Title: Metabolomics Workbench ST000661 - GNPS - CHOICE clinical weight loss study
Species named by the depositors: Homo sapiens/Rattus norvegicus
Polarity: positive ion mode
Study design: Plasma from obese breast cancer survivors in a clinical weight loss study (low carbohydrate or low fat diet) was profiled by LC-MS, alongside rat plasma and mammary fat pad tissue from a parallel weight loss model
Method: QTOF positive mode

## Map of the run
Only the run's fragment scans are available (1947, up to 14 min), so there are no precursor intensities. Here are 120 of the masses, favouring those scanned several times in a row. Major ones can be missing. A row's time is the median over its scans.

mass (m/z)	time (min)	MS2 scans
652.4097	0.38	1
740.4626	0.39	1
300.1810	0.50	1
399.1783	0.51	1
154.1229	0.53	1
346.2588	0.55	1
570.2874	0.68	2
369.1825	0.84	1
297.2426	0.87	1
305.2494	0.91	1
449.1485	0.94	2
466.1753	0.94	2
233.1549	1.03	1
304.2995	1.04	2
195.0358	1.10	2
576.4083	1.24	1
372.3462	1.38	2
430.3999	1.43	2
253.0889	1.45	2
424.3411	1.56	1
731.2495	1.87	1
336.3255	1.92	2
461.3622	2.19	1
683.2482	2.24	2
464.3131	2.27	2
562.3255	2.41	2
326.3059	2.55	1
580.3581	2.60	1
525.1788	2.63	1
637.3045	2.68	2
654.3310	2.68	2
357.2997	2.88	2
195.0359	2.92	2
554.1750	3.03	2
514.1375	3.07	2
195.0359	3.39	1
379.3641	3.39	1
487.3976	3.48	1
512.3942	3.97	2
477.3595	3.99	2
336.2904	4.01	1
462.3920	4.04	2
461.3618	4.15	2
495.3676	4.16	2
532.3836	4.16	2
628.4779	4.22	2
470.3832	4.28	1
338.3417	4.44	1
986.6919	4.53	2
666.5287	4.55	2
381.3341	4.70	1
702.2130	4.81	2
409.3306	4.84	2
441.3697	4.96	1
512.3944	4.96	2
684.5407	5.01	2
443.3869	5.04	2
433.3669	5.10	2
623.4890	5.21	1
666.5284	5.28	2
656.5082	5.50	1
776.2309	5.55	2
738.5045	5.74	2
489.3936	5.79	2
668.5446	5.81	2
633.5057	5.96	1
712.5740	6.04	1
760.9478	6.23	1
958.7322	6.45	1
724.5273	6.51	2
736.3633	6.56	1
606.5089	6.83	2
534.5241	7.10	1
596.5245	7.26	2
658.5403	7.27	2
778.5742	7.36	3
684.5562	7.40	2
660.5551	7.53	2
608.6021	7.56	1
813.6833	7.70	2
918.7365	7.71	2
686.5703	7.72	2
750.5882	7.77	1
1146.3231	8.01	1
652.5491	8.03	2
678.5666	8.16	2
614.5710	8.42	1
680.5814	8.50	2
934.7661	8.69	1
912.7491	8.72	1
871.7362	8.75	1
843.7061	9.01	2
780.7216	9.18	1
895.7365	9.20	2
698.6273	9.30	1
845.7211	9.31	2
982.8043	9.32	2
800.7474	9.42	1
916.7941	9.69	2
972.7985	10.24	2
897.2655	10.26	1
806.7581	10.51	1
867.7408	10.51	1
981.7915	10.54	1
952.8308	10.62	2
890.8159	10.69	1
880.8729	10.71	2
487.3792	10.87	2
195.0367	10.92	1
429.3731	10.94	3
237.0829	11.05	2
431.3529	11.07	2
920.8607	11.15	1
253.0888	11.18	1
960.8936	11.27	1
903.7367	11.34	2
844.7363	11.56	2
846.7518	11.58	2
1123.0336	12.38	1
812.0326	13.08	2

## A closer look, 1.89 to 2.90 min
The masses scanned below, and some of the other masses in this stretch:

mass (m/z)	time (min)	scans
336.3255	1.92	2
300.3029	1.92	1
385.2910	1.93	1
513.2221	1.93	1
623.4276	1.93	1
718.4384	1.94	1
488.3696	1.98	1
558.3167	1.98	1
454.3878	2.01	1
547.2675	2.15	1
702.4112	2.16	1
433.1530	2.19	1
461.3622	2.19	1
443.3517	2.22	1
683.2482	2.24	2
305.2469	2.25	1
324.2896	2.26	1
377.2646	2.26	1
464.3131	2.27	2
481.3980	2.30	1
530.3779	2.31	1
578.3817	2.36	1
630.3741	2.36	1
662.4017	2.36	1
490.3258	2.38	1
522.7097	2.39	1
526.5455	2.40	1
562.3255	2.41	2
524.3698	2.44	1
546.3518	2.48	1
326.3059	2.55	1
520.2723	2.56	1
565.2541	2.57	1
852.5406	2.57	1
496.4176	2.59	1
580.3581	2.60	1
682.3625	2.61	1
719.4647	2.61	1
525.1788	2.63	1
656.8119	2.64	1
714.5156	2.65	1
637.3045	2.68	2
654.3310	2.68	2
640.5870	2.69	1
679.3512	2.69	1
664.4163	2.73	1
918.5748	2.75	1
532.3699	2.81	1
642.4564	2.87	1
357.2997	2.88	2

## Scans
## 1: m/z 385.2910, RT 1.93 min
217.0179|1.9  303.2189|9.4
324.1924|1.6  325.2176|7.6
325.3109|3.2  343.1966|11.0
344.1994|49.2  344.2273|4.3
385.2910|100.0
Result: Tentative composition C20H42NaO5+. Another ion of the same compound would help confirm this.

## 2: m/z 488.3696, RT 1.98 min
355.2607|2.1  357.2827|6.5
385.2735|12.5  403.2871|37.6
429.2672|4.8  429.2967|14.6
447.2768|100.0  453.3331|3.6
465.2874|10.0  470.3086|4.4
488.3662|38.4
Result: Tentative composition C28H51NNaO4+. Another ion of the same compound would help confirm this.

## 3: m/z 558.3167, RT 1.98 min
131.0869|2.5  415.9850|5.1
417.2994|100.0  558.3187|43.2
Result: Composition C28H49NO8P+; not identified further. (p = 0.97).
Fragment ions: 417.2994 C26H41O4+; 558.3187 C28H49NO8P+ (precursor)

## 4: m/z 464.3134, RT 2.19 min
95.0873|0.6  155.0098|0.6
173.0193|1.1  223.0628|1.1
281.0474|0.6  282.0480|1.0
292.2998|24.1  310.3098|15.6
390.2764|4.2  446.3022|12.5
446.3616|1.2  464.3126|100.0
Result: Lipid LPE O-18:2 (C23H46NO6P, [M+H]+); chains and positions are not fixed. (p = 0.93).
Fragment ions: 292.2998 C20H38N+; 310.3098 C20H40NO+; 390.2764 C20H41NO4P+; 446.3022 C23H45NO5P+; 464.3126 C23H47NO6P+ (precursor)

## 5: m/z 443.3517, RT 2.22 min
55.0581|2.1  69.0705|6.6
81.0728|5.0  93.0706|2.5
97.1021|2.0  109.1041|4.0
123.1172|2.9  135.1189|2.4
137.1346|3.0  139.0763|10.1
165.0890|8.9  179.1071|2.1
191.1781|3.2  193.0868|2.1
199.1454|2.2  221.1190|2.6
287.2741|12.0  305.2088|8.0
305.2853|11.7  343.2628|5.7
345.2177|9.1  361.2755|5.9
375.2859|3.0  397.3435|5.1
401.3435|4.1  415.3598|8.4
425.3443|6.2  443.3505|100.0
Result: Composition C29H47O3+; not identified further. (p = 0.99).
Fragment ions: 69.0705 C5H9+; 93.0706 C7H9+; 97.1021 C7H13+; 123.1172 C9H15+; 139.0763 C8H11O2+; 179.1071 C11H15O2+; 193.0868 C11H13O3+; 221.1190 C13H17O3+; 287.2741 C21H35+; 305.2853 C21H37O+; 343.2628 C23H35O2+; 361.2755 C23H37O3+; 401.3435 C27H45O2+; 415.3598 C28H47O2+; 425.3443 C29H45O2+; 443.3505 C29H47O3+ (precursor)
Structure candidates for C29H46O3 [M+H]+, most likely first: 4beta-methylzymosterol-4alpha-carboxylate, CC(C)=CCCC(C)C1CCC2C3=C(CCC21C)C1(C)CCC(O)C(C)(C(=O)O)C1CC3, p=15%; something else, p=85%

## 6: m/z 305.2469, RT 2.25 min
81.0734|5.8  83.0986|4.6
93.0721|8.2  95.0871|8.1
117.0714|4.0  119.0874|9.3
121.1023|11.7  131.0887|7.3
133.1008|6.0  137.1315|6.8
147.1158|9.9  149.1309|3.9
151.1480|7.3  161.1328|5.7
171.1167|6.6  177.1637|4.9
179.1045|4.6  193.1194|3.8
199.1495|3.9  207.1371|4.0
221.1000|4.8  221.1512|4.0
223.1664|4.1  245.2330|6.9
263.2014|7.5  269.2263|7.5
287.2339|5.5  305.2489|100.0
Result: Composition C20H33O2+; not identified further.

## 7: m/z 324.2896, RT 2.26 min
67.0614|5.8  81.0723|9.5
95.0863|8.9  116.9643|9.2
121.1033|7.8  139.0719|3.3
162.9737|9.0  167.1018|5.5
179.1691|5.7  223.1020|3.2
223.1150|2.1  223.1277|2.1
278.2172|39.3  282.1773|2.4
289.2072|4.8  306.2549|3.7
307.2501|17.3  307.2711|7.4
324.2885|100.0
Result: Tentative composition C20H38NO2+.

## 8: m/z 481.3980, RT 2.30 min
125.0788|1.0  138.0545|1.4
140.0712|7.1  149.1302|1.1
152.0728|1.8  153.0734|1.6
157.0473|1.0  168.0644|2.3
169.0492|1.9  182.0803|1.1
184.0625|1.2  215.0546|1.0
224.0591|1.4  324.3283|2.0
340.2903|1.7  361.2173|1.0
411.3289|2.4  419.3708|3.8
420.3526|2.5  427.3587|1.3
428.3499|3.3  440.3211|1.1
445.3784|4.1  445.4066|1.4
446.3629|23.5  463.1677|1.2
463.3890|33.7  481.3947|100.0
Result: Mass differences fit H2O to 463.3890, H2O + NH3 to 446.3629, 2 H2O to 445.3784. Tentative formulas, best first: C28H53N2O4+, score 0.94. Top candidate: [M+H]+ of C28H52N2O4. Assuming C28H53N2O4+: fragment formulas: 463.3890 C28H51N2O3+, 446.3629 C28H48NO3+, 445.3784 C28H49N2O2+, 324.3283 C21H42NO+, 169.0492 C8H9O4+, 140.0712 C7H10NO2+, 138.0545 C7H8NO2+.

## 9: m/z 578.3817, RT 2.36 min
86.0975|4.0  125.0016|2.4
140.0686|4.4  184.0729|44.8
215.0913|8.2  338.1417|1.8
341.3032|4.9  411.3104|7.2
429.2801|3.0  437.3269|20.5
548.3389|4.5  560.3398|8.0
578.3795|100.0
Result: Ion C29H57NO8P+, likely [M+H]+ of C29H56NO8P; structure open. (p = 0.75). Class: Glycerophospholipids.
Fragment ions: 86.0975 C5H12N+; 184.0729 C5H15NO4P+; 215.0913 C10H15O5+; 411.3104 C24H43O5+; 437.3269 C26H45O5+; 548.3389 C27H51NO8P+; 578.3795 C29H57NO8P+ (precursor)

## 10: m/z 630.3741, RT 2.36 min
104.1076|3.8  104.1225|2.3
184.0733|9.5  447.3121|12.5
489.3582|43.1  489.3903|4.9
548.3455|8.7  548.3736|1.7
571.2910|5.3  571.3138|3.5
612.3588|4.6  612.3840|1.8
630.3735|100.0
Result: Mass differences fit C2H8NO4P to 489.3582. Small ions: 104.1076 C5H14NO+.

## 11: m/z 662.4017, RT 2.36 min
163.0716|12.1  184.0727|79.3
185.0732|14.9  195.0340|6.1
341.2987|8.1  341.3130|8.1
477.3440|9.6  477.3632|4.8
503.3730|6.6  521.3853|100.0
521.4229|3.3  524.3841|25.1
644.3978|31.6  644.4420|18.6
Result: Tentative composition C33H61NO10P+. (p = 0.54).
Fragment ions: 503.3730 C31H51O5+; 521.3853 C31H53O6+; 644.3978 C33H59NO9P+

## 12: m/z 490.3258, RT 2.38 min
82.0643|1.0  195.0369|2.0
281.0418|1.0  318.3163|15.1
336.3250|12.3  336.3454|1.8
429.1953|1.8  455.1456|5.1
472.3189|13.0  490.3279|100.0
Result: Mass differences fit H2O to 472.3189. Tentative formulas, best first: C23H50NNaO6P+, score 0.87. Top candidate: [M+Na]+ of C23H50NO6P. Assuming C23H50NNaO6P+: assigned product ions: 472.3189 C23H48NNaO5P+, 336.3250 C20H43NNaO+, 318.3163 C22H40N+.

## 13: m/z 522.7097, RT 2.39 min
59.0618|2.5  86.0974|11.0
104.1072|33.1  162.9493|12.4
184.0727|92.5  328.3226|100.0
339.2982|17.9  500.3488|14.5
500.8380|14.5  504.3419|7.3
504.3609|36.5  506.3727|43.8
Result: Small ions: 104.1072 C5H14NO+, 86.0974 C5H12N+.

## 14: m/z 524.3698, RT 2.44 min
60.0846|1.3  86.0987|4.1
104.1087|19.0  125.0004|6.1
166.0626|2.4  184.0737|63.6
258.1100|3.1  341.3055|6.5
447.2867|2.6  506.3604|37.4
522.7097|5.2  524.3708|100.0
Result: LPC 18:0, C26H54NO7P, [M+H]+; lysophosphatidylcholine by its class-specific fragments.
Fragment ions: 125.0004 C2H6O4P+; 184.0737 C5H15NO4P+; 258.1100 C8H21NO6P+; 341.3055 C21H41O3+; 447.2867 C23H44O6P+; 506.3604 C26H53NO6P+; 524.3708 C26H55NO7P+ (precursor)

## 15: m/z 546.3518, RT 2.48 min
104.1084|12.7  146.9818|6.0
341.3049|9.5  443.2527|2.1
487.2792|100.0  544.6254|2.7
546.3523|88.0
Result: Comes out with scan 14, and the two masses fit one molecule, C26H54NO7P, as [M+H]+ there and [M+Na]+ here. Lipid LPC 18:0 (C26H54NO7P, [M+Na]+), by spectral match. Branching and the place of the chain on the backbone are not determined. Belongs to lysophosphatidylcholine.
Fragment ions: 146.9818 C2H5NaO4P+; 341.3049 C21H41O3+; 443.2527 C21H41NaO6P+; 487.2792 C23H45NaO7P+; 546.3523 C26H54NNaO7P+ (precursor)

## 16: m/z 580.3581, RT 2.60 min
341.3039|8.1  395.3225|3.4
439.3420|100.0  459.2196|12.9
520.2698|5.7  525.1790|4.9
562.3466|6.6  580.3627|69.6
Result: Composition C28H55NO9P+; not identified further. (p = 0.97). Class: Glycerophospholipids. This scan alone may not settle the call.
Fragment ions: 439.3420 C26H47O5+; 580.3627 C28H55NO9P+ (precursor)

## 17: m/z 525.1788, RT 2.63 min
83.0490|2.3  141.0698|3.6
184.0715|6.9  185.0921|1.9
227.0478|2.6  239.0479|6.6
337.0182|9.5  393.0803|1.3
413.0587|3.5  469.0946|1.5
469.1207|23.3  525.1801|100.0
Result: Ion C25H35O8P2+, likely [M+H]+ of C25H34O8P2; structure open. (p = 0.77).
Fragment ions: 83.0490 C5H7O+; 141.0698 C11H9+; 227.0478 C10H12O4P+; 239.0479 C11H12O4P+; 393.0803 C22H19O3P2+; 469.1207 C21H27O8P2+; 525.1801 C25H35O8P2+ (precursor)
Structure candidates for C25H34O8P2 [M+H]+, most likely first: CC(C)(C)c1ccc(OP2(=O)OCC3(CO2)COP(=O)(Oc2ccc(C(C)(C)C)cc2)OC3)cc1 (in silico), p=9%; CC(C)(C)c1ccccc1OP1(=O)OCC2(CO1)COP(=O)(Oc1ccccc1C(C)(C)C)OC2 (in silico), p=4%; something else, p=87%

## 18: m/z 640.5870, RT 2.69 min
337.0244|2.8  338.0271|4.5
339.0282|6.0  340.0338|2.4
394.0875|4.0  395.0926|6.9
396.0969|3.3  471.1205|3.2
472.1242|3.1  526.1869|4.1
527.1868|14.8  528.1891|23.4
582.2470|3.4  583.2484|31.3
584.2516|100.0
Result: Tentative composition C39H78NO5+.

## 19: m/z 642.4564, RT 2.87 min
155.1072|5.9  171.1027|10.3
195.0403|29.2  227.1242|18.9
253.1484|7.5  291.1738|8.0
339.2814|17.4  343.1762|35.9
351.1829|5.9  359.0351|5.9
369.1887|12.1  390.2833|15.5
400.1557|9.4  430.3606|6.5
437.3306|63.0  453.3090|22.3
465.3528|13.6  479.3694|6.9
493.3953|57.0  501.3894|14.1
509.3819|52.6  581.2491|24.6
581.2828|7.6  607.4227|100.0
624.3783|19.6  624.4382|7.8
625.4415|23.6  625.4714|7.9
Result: Mass differences fit H2O + NH3 to 607.4227. Small ions: 171.1027 C9H15O3+, 155.1072 C9H15O2+.

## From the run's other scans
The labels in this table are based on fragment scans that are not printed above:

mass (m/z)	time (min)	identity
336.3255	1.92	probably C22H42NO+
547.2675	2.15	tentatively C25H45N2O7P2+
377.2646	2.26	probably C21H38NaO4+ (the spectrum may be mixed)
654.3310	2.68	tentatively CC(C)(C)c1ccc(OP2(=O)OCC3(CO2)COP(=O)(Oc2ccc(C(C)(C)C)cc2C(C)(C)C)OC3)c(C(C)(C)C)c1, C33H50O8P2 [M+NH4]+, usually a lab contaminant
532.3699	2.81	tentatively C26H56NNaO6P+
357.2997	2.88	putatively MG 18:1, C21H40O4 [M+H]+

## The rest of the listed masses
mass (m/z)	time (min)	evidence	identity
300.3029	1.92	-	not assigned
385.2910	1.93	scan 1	tentatively C20H42NaO5+
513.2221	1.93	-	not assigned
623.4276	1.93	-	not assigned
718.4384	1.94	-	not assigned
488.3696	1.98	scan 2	tentatively C28H51NNaO4+
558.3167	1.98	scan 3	C28H49NO8P+
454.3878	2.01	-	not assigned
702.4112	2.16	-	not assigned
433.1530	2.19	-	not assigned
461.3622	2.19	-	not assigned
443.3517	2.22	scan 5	C29H47O3+
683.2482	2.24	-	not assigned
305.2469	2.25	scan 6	probably C20H33O2+
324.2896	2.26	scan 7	tentatively C20H38NO2+
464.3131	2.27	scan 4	LPE O-18:2, C23H46NO6P [M+H]+
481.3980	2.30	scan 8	not assigned
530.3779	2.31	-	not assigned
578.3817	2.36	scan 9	probably C29H56NO8P [M+H]+
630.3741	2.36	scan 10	not assigned
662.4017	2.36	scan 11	tentatively C33H61NO10P+
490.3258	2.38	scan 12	not assigned
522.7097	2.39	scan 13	not assigned
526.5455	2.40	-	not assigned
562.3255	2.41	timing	probably [M+K]+ of the molecule that gives 524.3698 (LPC 18:0)
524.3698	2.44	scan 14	LPC 18:0, C26H54NO7P [M+H]+
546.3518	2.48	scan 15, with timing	probably [M+Na]+ of the molecule that gives 524.3698 (LPC 18:0)
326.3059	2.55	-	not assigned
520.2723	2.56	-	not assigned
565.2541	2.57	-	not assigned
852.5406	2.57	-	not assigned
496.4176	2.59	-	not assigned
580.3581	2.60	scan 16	probably C28H55NO9P+
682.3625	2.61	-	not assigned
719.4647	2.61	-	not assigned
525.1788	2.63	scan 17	probably C25H34O8P2 [M+H]+
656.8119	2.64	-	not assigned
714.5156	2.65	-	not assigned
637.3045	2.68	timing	probably [M+H]+ of the molecule that gives 654.3310 (C33H50O8P2), usually a lab contaminant
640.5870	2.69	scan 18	tentatively C39H78NO5+
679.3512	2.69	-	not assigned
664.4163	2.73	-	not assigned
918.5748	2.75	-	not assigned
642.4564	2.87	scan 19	not assigned

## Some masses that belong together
- At 2.44 min, 3 masses probably come from one molecule, LPC 18:0 (C26H54NO7P): 524.3698 [M+H]+, 546.3518 [M+Na]+ and 562.3255 [M+K]+.
- At 2.68 min, 2 masses probably come from one molecule, tentatively CC(C)(C)c1ccc(OP2(=O)OCC3(CO2)COP(=O)(Oc2ccc(C(C)(C)C)cc2C(C)(C)C)OC3)c(C(C)(C)C)c1 (C33H50O8P2), usually a lab contaminant: 654.3310 [M+NH4]+ and 637.3045 [M+H]+.